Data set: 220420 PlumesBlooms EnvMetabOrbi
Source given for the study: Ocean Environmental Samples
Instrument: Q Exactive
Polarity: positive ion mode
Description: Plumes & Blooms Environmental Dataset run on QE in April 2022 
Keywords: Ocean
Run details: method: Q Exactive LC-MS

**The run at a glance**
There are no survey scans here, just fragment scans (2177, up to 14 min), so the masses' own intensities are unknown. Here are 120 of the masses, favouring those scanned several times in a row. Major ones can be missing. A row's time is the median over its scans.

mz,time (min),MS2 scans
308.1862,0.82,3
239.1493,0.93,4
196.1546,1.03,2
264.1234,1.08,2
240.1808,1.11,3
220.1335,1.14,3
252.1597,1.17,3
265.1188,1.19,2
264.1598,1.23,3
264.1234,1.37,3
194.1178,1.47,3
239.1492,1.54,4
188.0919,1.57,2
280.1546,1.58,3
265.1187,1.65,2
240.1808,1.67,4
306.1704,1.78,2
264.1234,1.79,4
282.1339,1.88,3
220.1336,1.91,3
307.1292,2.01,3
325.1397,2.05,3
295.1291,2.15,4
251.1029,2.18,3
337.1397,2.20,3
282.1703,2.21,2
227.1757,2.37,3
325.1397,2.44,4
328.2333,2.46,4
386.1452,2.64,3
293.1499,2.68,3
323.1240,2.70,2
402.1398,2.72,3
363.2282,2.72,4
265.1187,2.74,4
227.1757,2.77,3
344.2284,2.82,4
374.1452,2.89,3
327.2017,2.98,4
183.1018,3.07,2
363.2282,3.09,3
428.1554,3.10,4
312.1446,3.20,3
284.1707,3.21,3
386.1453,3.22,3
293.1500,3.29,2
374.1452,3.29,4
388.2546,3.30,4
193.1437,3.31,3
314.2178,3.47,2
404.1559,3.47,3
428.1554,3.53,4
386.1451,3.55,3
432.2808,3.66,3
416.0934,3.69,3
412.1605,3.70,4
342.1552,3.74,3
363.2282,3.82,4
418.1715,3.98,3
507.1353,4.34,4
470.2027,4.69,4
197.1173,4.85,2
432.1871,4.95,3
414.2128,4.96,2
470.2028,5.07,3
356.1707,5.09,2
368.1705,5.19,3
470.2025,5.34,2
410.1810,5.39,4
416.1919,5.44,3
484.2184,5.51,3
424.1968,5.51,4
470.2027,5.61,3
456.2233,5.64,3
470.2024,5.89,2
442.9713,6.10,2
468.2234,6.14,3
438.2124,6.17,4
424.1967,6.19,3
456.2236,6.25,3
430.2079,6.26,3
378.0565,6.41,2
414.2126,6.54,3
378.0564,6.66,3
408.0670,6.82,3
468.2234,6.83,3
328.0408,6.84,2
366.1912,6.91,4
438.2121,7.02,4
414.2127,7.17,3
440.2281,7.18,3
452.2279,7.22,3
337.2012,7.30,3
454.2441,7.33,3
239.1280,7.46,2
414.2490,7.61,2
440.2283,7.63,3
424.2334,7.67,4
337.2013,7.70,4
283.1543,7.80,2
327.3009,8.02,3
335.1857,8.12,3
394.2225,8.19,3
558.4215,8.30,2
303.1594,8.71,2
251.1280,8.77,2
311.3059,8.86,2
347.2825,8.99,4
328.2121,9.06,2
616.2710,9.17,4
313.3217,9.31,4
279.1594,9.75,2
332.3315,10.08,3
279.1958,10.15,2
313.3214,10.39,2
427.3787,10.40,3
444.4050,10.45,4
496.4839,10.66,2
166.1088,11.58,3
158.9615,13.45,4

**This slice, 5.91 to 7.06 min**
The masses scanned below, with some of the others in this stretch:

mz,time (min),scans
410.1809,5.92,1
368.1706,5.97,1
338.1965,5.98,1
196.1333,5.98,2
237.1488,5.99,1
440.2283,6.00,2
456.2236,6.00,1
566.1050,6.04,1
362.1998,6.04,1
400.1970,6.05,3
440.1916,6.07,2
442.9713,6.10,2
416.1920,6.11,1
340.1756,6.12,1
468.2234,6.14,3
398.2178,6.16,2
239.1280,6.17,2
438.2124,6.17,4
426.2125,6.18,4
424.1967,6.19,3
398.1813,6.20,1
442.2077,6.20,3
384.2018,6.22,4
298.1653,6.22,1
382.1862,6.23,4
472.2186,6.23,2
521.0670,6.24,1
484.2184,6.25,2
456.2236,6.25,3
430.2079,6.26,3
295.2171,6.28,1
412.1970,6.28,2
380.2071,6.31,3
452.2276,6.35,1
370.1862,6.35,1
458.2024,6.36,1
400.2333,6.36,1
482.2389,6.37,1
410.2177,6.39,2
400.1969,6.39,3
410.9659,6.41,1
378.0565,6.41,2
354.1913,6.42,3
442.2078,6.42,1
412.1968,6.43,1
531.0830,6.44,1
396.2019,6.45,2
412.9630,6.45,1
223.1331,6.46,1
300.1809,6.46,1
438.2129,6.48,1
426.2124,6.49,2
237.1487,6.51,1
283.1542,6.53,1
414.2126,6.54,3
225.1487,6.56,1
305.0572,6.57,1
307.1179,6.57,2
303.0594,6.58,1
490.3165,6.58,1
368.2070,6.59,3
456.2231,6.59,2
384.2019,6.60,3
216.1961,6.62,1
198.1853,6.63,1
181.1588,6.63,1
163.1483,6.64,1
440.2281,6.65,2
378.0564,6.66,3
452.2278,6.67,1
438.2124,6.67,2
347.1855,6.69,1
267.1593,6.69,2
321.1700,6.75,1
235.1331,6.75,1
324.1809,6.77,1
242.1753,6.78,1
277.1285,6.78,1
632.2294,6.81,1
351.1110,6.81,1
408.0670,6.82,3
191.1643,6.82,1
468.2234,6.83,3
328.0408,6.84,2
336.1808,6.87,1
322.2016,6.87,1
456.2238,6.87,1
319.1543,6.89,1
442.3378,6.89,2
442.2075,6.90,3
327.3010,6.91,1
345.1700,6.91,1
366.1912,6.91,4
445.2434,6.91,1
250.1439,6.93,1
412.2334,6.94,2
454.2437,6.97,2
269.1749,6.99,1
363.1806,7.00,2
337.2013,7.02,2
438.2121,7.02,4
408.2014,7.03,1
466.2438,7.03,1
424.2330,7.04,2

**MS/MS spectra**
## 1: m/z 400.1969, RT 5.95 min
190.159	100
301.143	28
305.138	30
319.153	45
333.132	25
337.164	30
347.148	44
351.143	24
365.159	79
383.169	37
Ion formula C19H30NO8+; adduct and structure open.

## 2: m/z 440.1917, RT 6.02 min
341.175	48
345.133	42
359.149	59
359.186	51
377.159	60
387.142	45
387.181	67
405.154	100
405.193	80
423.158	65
Ion C21H30NO9+, likely [M+NH4]+ of C21H26O9; structure open.
Peak assignments:
  m/z 345.133 C19H21O6+
  m/z 359.149 C20H23O6+
  m/z 377.159 C20H25O7+ loss of CH5NO2

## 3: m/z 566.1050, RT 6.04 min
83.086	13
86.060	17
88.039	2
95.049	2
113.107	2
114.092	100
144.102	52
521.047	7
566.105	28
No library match. Formula: undetermined. Small ions: 144.102 C7H14NO2+, 114.092 C6H12NO+, 86.060 C4H8NO+, 83.086 C6H11+.

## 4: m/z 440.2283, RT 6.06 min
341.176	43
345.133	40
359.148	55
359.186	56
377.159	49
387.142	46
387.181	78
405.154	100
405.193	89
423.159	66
Ion C22H34NO8+, likely [M+NH4]+ of C22H30O8; structure open.
Peak assignments:
  m/z 341.176 C21H25O4+
  m/z 345.133 C19H21O6+
  m/z 359.148 C20H23O6+
  m/z 359.186 C21H27O5+
  m/z 377.159 C20H25O7+
  m/z 387.181 C22H27O6+ loss of 2 H2O + NH3

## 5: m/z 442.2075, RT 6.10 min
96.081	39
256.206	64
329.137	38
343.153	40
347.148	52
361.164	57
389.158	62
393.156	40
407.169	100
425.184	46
Ion formula C21H32NO9+; adduct and structure open.

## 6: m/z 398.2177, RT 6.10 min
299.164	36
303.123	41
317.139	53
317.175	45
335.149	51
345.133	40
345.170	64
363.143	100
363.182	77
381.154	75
Ion C20H32NO7+, likely [M+NH4]+ of C20H28O7; structure open.
Peak assignments:
  m/z 299.164 C19H23O3+
  m/z 303.123 C17H19O5+
  m/z 317.139 C18H21O5+
  m/z 317.175 C19H25O4+
  m/z 335.149 C18H23O6+
  m/z 345.170 C20H25O5+ loss of 2 H2O + NH3
  m/z 363.182 C20H27O6+ loss of H2O + NH3

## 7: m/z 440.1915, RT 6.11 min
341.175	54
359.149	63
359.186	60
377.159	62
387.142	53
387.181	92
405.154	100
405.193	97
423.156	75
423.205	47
Ion C21H30NO9+, likely [M+NH4]+ of C21H26O9; structure open.
Peak assignments:
  m/z 359.149 C20H23O6+
  m/z 377.159 C20H25O7+ loss of CH5NO2

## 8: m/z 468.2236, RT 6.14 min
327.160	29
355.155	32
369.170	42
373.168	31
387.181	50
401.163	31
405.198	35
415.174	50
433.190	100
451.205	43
Ion C23H34NO9+, likely [M+NH4]+ of C23H30O9; structure open.
Peak assignments:
  m/z 327.160 C20H23O4+
  m/z 355.155 C21H23O5+
  m/z 369.170 C22H25O5+
  m/z 387.181 C22H27O6+
  m/z 415.174 C23H27O7+ loss of 2 H2O + NH3

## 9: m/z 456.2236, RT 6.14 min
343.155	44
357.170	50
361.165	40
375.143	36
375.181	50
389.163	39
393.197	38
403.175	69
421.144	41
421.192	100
Ion C22H34NO9+, likely [M+NH4]+ of C22H30O9; structure open.
Peak assignments:
  m/z 343.155 C20H23O5+
  m/z 357.170 C21H25O5+
  m/z 361.165 C20H25O6+
  m/z 375.181 C21H27O6+
  m/z 403.175 C22H27O7+ loss of 2 H2O + NH3

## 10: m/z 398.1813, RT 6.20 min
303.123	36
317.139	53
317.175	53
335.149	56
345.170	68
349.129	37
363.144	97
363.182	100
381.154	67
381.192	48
Ion C19H28NO8+, likely [M+NH4]+ of C19H24O8; structure open.
Peak assignments:
  m/z 303.123 C17H19O5+
  m/z 317.139 C18H21O5+
  m/z 335.149 C18H23O6+ loss of CH5NO2
  m/z 349.129 C18H21O7+
  m/z 363.144 C19H23O7+ loss of H2O + NH3
  m/z 381.154 C19H25O8+ loss of NH3

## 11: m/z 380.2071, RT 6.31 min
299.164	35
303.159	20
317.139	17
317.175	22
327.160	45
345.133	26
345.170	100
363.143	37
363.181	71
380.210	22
Ion C20H30NO6+, likely [M+NH4]+ of C20H26O6; structure open.
Peak assignments:
  m/z 299.164 C19H23O3+
  m/z 303.159 C18H23O4+ loss of C2H7NO2
  m/z 317.139 C18H21O5+
  m/z 317.175 C19H25O4+ loss of CH5NO2
  m/z 327.160 C20H23O4+ loss of 2 H2O + NH3
  m/z 345.170 C20H25O5+ loss of H2O + NH3
  m/z 363.181 C20H27O6+ loss of NH3
  m/z 380.210 precursor

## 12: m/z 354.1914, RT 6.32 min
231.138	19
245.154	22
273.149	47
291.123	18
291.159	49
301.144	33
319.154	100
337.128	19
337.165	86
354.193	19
Ion C18H28NO6+, likely [M+NH4]+ of C18H24O6; structure open.
Peak assignments:
  m/z 231.138 C15H19O2+
  m/z 245.154 C16H21O2+
  m/z 273.149 C17H21O3+
  m/z 291.123 C16H19O5+
  m/z 291.159 C17H23O4+ loss of CH5NO2
  m/z 301.144 C18H21O4+ loss of 2 H2O + NH3
  m/z 319.154 C18H23O5+ loss of H2O + NH3
  m/z 337.165 C18H25O6+ loss of NH3
  m/z 354.193 precursor

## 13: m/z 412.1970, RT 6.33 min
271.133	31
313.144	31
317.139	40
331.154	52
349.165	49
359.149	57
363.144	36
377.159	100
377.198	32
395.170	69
Ion C20H30NO8+, likely [M+NH4]+ of C20H26O8; structure open.
Peak assignments:
  m/z 271.133 C17H19O3+
  m/z 313.144 C19H21O4+
  m/z 317.139 C18H21O5+
  m/z 331.154 C19H23O5+
  m/z 349.165 C19H25O6+ loss of CH5NO2
  m/z 359.149 C20H23O6+ loss of 2 H2O + NH3
  m/z 363.144 C19H23O7+
  m/z 377.159 C20H25O7+ loss of H2O + NH3
  m/z 395.170 C20H27O8+ loss of NH3

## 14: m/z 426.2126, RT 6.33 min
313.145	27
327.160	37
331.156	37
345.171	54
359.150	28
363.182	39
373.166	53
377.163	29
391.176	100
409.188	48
Ion C21H32NO8+, likely [M+NH4]+ of C21H28O8; structure open.
Peak assignments:
  m/z 313.145 C19H21O4+
  m/z 327.160 C20H23O4+
  m/z 359.150 C20H23O6+
  m/z 373.166 C21H25O6+ loss of 2 H2O + NH3
  m/z 391.176 C21H27O7+ loss of H2O + NH3

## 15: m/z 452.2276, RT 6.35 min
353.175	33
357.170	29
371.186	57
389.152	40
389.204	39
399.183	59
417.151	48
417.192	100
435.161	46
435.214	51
Ion formula C23H34NO8+; adduct and structure open.
Peak assignments:
  m/z 353.175 C22H25O4+
  m/z 357.170 C21H25O5+
  m/z 371.186 C22H27O5+
  m/z 389.204 C18H31NO8+•
  m/z 417.192 C23H29O7+ loss of H2O + NH3

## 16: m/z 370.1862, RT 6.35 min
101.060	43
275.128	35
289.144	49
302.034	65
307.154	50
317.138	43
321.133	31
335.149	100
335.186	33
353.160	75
Ion formula C18H28NO7+; adduct and structure open.
Peak assignments:
  m/z 101.060 C5H9O2+
  m/z 275.128 C16H19O4+
  m/z 289.144 C17H21O4+
  m/z 307.154 C17H23O5+ loss of CH5NO2
  m/z 317.138 C18H21O5+ loss of 2 H2O + NH3
  m/z 321.133 C17H21O6+
  m/z 335.149 C18H23O6+ loss of H2O + NH3
  m/z 353.160 C18H25O7+ loss of NH3

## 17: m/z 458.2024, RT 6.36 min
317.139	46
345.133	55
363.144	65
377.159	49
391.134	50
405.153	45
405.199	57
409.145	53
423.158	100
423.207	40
Ion formula C21H32NO10+; adduct and structure open. This ion alone may not settle the call.
Peak assignments:
  m/z 317.139 C18H21O5+
  m/z 345.133 C19H21O6+
  m/z 363.144 C19H23O7+
  m/z 405.199 C18H31NO9+•

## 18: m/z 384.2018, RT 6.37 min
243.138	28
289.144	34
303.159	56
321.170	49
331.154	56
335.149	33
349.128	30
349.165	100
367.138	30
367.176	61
Ion C19H30NO7+, likely [M+NH4]+ of C19H26O7; structure open.
Peak assignments:
  m/z 243.138 C16H19O2+
  m/z 289.144 C17H21O4+
  m/z 303.159 C18H23O4+
  m/z 321.170 C18H25O5+ loss of CH5NO2
  m/z 331.154 C19H23O5+ loss of 2 H2O + NH3
  m/z 335.149 C18H23O6+
  m/z 349.165 C19H25O6+ loss of H2O + NH3
  m/z 367.176 C19H27O7+ loss of NH3

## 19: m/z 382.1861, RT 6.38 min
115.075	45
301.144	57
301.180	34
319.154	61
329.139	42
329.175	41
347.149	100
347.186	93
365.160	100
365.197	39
Ion C19H28NO7+, likely [M+NH4]+ of C19H24O7; structure open.
Peak assignments:
  m/z 115.075 C6H11O2+
  m/z 301.144 C18H21O4+
  m/z 319.154 C18H23O5+ loss of CH5NO2
  m/z 329.139 C19H21O5+ loss of 2 H2O + NH3
  m/z 347.149 C19H23O6+ loss of H2O + NH3
  m/z 365.160 C19H25O7+ loss of NH3

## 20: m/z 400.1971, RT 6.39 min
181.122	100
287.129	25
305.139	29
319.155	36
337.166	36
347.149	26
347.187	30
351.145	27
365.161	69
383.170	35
Ion C19H30NO8+, likely [M+NH4]+ of C19H26O8; structure open.
Peak assignments:
  m/z 181.122 C11H17O2+
  m/z 287.129 C17H19O4+
  m/z 305.139 C17H21O5+
  m/z 319.155 C18H23O5+
  m/z 337.166 C18H25O6+ loss of CH5NO2
  m/z 347.149 C19H23O6+ loss of 2 H2O + NH3
  m/z 351.145 C18H23O7+
  m/z 365.161 C19H25O7+ loss of H2O + NH3
  m/z 383.170 C19H27O8+ loss of NH3

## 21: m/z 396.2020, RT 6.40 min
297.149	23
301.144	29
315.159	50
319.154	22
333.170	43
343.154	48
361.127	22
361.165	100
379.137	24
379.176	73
Ion C20H30NO7+, likely [M+NH4]+ of C20H26O7; structure open.
Peak assignments:
  m/z 297.149 C19H21O3+
  m/z 301.144 C18H21O4+
  m/z 315.159 C19H23O4+
  m/z 319.154 C18H23O5+ loss of C2H7NO2
  m/z 333.170 C19H25O5+ loss of CH5NO2
  m/z 343.154 C20H23O5+ loss of 2 H2O + NH3
  m/z 361.165 C20H25O6+ loss of H2O + NH3
  m/z 379.176 C20H27O7+ loss of NH3

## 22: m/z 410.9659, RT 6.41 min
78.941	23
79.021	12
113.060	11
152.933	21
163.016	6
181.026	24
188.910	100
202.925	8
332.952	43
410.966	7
Reads as inorganic or metal-containing ion.

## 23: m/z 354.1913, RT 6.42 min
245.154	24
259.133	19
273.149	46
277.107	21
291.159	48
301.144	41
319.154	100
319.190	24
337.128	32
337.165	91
Ion C18H28NO6+, likely [M+NH4]+ of C18H24O6; structure open.
Peak assignments:
  m/z 245.154 C16H21O2+
  m/z 259.133 C16H19O3+
  m/z 273.149 C17H21O3+
  m/z 277.107 C15H17O5+
  m/z 291.159 C17H23O4+ loss of CH5NO2
  m/z 301.144 C18H21O4+ loss of 2 H2O + NH3
  m/z 319.154 C18H23O5+ loss of H2O + NH3
  m/z 337.165 C18H25O6+ loss of NH3

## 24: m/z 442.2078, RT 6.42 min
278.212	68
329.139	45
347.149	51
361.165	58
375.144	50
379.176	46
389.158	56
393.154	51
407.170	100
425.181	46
Ion formula C21H32NO9+; adduct and structure open.
Peak assignments:
  m/z 278.212 C17H28NO2+
  m/z 329.139 C19H21O5+
  m/z 347.149 C19H23O6+
  m/z 361.165 C20H25O6+
  m/z 375.144 C20H23O7+
  m/z 379.176 C20H27O7+ loss of CH5NO2
  m/z 407.170 C21H27O8+ loss of H2O + NH3
  m/z 425.181 C21H29O9+ loss of NH3

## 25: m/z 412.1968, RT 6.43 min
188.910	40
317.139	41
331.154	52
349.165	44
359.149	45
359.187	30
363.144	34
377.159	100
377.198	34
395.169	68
Ion C20H30NO8+, likely [M+NH4]+ of C20H26O8; structure open.
Peak assignments:
  m/z 317.139 C18H21O5+
  m/z 331.154 C19H23O5+
  m/z 349.165 C19H25O6+ loss of CH5NO2
  m/z 359.149 C20H23O6+ loss of 2 H2O + NH3
  m/z 363.144 C19H23O7+
  m/z 377.159 C20H25O7+ loss of H2O + NH3
  m/z 395.169 C20H27O8+ loss of NH3

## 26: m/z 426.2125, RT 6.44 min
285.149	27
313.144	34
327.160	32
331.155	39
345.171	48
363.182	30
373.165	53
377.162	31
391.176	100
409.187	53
Ion C21H32NO8+, likely [M+NH4]+ of C21H28O8; structure open.
Peak assignments:
  m/z 285.149 C18H21O3+
  m/z 313.144 C19H21O4+
  m/z 327.160 C20H23O4+
  m/z 331.155 C19H23O5+
  m/z 345.171 C20H25O5+
  m/z 363.182 C20H27O6+ loss of CH5NO2
  m/z 373.165 C21H25O6+ loss of 2 H2O + NH3
  m/z 391.176 C21H27O7+ loss of H2O + NH3

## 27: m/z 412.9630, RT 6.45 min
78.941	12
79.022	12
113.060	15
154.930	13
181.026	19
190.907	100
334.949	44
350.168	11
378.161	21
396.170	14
Reads as inorganic or metal-containing ion. This scan alone may not settle the call.

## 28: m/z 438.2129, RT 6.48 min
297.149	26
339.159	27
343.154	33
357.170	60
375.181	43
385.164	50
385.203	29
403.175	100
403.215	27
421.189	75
Ion C22H32NO8+, likely [M+NH4]+ of C22H28O8; structure open.
Peak assignments:
  m/z 297.149 C19H21O3+
  m/z 339.159 C21H23O4+
  m/z 343.154 C20H23O5+
  m/z 357.170 C21H25O5+
  m/z 375.181 C21H27O6+ loss of CH5NO2
  m/z 385.164 C22H25O6+ loss of 2 H2O + NH3
  m/z 403.175 C22H27O7+ loss of H2O + NH3

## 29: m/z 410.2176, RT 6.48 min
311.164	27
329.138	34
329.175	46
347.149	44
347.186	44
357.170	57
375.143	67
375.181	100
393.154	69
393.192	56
Ion C21H32NO7+, likely [M+NH4]+ of C21H28O7; structure open.
Peak assignments:
  m/z 311.164 C20H23O3+
  m/z 329.138 C19H21O5+
  m/z 329.175 C20H25O4+
  m/z 347.149 C19H23O6+
  m/z 347.186 C20H27O5+ loss of CH5NO2
  m/z 357.170 C21H25O5+ loss of 2 H2O + NH3
  m/z 375.181 C21H27O6+ loss of H2O + NH3
  m/z 393.192 C21H29O7+ loss of NH3

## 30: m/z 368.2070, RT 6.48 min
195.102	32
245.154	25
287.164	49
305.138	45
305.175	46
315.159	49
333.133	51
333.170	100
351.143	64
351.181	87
Ion C19H30NO6+, likely [M+NH4]+ of C19H26O6; structure open.
Peak assignments:
  m/z 195.102 C11H15O3+
  m/z 245.154 C16H21O2+
  m/z 287.164 C18H23O3+
  m/z 305.138 C17H21O5+
  m/z 305.175 C18H25O4+ loss of CH5NO2
  m/z 315.159 C19H23O4+ loss of 2 H2O + NH3
  m/z 333.170 C19H25O5+ loss of H2O + NH3
  m/z 351.181 C19H27O6+ loss of NH3

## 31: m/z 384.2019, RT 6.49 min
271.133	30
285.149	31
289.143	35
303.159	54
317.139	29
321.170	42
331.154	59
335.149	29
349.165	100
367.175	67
Ion C19H30NO7+, likely [M+NH4]+ of C19H26O7; structure open.
Peak assignments:
  m/z 271.133 C17H19O3+
  m/z 285.149 C18H21O3+
  m/z 289.143 C17H21O4+
  m/z 303.159 C18H23O4+
  m/z 317.139 C18H21O5+
  m/z 321.170 C18H25O5+ loss of CH5NO2
  m/z 331.154 C19H23O5+ loss of 2 H2O + NH3
  m/z 335.149 C18H23O6+
  m/z 349.165 C19H25O6+ loss of H2O + NH3
  m/z 367.175 C19H27O7+ loss of NH3

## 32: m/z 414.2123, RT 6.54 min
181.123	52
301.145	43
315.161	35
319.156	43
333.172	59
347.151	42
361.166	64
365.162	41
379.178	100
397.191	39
Ion C20H32NO8+, likely [M+NH4]+ of C20H28O8; structure open.

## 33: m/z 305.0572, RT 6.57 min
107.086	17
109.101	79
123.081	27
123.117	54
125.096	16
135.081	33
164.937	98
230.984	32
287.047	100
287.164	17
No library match. Formula: undetermined. Mass differences fit H2O to 287.047. Small ions: 135.081 C9H11O+, 123.081 C8H11O+, 107.086 C8H11+.

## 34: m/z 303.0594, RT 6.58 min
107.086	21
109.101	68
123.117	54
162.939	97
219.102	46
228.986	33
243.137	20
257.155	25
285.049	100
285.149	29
Ion C13H20BrO3+, likely [M+H]+ of C13H19BrO3; structure open.
Peak assignments:
  m/z 107.086 C8H11+
  m/z 109.101 C8H13+
  m/z 123.117 C9H15+
  m/z 162.939 C4H4BrO2+
  m/z 228.986 C9H10BrO2+ loss of C4H10O
  m/z 285.049 C13H18BrO2+ loss of H2O

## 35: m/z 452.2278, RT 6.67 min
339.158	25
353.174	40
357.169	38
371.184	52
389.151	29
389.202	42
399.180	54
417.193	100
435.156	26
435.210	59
Ion C23H34NO8+, likely [M+NH4]+ of C23H30O8; structure open.

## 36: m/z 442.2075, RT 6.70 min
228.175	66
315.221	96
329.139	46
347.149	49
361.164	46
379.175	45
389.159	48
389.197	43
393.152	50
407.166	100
Ion formula C21H32NO9+; adduct and structure open.
Peak assignments:
  m/z 228.175 C16H22N+
  m/z 329.139 C19H21O5+
  m/z 347.149 C19H23O6+
  m/z 361.164 C20H25O6+
  m/z 379.175 C20H27O7+ loss of CH5NO2
  m/z 389.159 C21H25O7+ loss of 2 H2O + NH3

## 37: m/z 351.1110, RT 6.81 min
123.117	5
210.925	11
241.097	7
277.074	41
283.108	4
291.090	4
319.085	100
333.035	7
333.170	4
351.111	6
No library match. Candidate ion formulas, none certain: C17H20ClN2O4+, score 0.32. Mass differences fit CH4O to 319.085.

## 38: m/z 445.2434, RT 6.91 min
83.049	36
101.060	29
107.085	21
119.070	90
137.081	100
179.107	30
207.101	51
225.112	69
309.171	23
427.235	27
Ion formula probably C22H37O9+.
Peak assignments:
  m/z 83.049 C5H7O+
  m/z 101.060 C5H9O2+
  m/z 107.085 C8H11+
  m/z 119.070 C5H11O3+
  m/z 137.081 C5H13O4+
  m/z 179.107 C11H15O2+
  m/z 207.101 C12H15O3+
  m/z 225.112 C12H17O4+
  m/z 309.171 C17H25O5+

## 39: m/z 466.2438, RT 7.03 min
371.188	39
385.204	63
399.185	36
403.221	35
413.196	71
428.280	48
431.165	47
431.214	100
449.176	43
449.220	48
Ion formula C24H36NO8+; adduct and structure open.
Peak assignments:
  m/z 403.221 C19H33NO8+•
  m/z 413.196 C24H29O6+ loss of 2 H2O + NH3

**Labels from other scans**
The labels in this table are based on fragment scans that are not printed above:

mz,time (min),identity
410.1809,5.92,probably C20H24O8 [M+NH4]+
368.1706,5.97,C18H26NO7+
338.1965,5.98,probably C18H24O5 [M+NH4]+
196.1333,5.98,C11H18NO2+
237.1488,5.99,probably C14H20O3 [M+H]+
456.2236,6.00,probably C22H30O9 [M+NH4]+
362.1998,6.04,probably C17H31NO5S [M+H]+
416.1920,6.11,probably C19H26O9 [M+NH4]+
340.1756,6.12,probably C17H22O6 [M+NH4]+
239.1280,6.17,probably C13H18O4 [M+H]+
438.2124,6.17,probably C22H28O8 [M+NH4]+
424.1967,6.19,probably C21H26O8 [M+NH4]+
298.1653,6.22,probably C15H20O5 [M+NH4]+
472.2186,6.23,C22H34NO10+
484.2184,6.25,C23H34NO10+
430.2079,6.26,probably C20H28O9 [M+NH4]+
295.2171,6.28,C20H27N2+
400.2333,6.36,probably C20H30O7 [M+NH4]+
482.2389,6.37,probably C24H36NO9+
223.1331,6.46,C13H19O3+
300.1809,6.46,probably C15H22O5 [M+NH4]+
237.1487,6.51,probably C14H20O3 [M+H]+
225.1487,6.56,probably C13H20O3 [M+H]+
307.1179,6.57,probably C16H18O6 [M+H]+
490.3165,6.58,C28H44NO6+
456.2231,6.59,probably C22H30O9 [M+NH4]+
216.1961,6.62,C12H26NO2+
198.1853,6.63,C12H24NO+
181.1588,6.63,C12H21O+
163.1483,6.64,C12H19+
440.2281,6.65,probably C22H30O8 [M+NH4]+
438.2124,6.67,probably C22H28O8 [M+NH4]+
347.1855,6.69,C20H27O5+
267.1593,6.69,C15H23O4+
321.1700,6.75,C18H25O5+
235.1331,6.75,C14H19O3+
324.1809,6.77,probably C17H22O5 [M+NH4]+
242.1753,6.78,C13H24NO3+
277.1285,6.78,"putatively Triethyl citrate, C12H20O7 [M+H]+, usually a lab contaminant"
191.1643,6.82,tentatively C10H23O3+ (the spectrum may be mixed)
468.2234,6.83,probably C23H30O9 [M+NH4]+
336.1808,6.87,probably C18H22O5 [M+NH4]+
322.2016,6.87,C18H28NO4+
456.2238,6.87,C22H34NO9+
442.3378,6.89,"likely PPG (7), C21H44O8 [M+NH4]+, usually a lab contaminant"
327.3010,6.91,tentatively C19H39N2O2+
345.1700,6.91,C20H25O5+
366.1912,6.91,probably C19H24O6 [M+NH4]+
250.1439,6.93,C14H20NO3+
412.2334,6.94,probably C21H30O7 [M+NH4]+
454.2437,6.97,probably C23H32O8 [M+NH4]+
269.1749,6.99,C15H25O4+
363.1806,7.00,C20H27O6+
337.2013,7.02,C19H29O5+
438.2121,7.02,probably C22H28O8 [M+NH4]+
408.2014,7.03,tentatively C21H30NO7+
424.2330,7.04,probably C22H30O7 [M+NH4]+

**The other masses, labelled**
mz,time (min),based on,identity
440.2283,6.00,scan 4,probably C22H30O8 [M+NH4]+
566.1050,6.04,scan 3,not assigned
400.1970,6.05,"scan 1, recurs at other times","probably C19H30NO8+ (perhaps background, or a peak's tail)"
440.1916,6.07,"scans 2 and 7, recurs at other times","probably C21H26O9 [M+NH4]+ (perhaps background, or a peak's tail)"
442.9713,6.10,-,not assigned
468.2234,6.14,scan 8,probably C23H30O9 [M+NH4]+
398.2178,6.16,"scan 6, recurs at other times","probably C20H28O7 [M+NH4]+ (perhaps background, or a peak's tail)"
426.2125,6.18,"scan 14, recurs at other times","probably C21H28O8 [M+NH4]+ (perhaps background, or a peak's tail)"
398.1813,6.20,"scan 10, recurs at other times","probably C19H24O8 [M+NH4]+ (perhaps background, or a peak's tail)"
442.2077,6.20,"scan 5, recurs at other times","probably C21H32NO9+ (perhaps background, or a peak's tail)"
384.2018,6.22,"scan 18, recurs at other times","probably C19H26O7 [M+NH4]+ (perhaps background, or a peak's tail)"
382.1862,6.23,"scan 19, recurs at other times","probably C19H24O7 [M+NH4]+ (perhaps background, or a peak's tail)"
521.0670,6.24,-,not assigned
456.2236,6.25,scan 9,probably C22H30O9 [M+NH4]+
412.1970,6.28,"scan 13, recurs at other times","probably C20H26O8 [M+NH4]+ (perhaps background, or a peak's tail)"
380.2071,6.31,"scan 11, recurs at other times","probably C20H26O6 [M+NH4]+ (perhaps background, or a peak's tail)"
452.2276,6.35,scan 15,C23H34NO8+
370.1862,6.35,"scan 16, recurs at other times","C18H28NO7+ (perhaps background, or a peak's tail)"
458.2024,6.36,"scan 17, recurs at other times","probably C21H32NO10+ (perhaps background, or a peak's tail)"
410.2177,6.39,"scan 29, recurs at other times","probably C21H28O7 [M+NH4]+ (perhaps background, or a peak's tail)"
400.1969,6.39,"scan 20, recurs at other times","probably C19H26O8 [M+NH4]+ (perhaps background, or a peak's tail)"
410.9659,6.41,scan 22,probably an inorganic or metal-containing ion
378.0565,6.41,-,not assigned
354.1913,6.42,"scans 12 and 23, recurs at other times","probably C18H24O6 [M+NH4]+ (perhaps background, or a peak's tail)"
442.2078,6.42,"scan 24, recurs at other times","C21H32NO9+ (perhaps background, or a peak's tail)"
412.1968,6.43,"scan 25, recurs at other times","probably C20H26O8 [M+NH4]+ (perhaps background, or a peak's tail)"
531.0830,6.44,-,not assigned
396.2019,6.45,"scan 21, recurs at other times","probably C20H26O7 [M+NH4]+ (perhaps background, or a peak's tail)"
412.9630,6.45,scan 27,probably an inorganic or metal-containing ion
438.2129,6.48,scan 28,probably C22H28O8 [M+NH4]+
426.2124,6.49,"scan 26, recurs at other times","probably C21H28O8 [M+NH4]+ (perhaps background, or a peak's tail)"
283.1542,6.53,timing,probably [M+H]+ of the molecule that gives 300.1809 (C15H22O5)
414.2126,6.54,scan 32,probably C20H28O8 [M+NH4]+
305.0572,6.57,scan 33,not assigned
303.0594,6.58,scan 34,probably C13H19BrO3 [M+H]+
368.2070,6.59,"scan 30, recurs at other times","probably C19H26O6 [M+NH4]+ (perhaps background, or a peak's tail)"
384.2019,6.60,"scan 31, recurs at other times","probably C19H26O7 [M+NH4]+ (perhaps background, or a peak's tail)"
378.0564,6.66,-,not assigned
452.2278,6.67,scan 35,probably C23H30O8 [M+NH4]+
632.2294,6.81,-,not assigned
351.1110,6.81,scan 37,not assigned
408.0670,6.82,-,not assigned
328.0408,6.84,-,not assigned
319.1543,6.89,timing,probably [M+H]+ of the molecule that gives 336.1808 (C18H22O5)
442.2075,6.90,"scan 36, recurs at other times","C21H32NO9+ (perhaps background, or a peak's tail)"
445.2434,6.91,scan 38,tentatively C22H37O9+
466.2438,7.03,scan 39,C24H36NO8+

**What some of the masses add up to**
- At 6.46 min, 2 masses probably come from one molecule, C15H22O5: 300.1809 [M+NH4]+ and 283.1542 [M+H]+.
- At 6.87 min, 2 masses probably come from one molecule, C18H22O5: 336.1808 [M+NH4]+ and 319.1543 [M+H]+.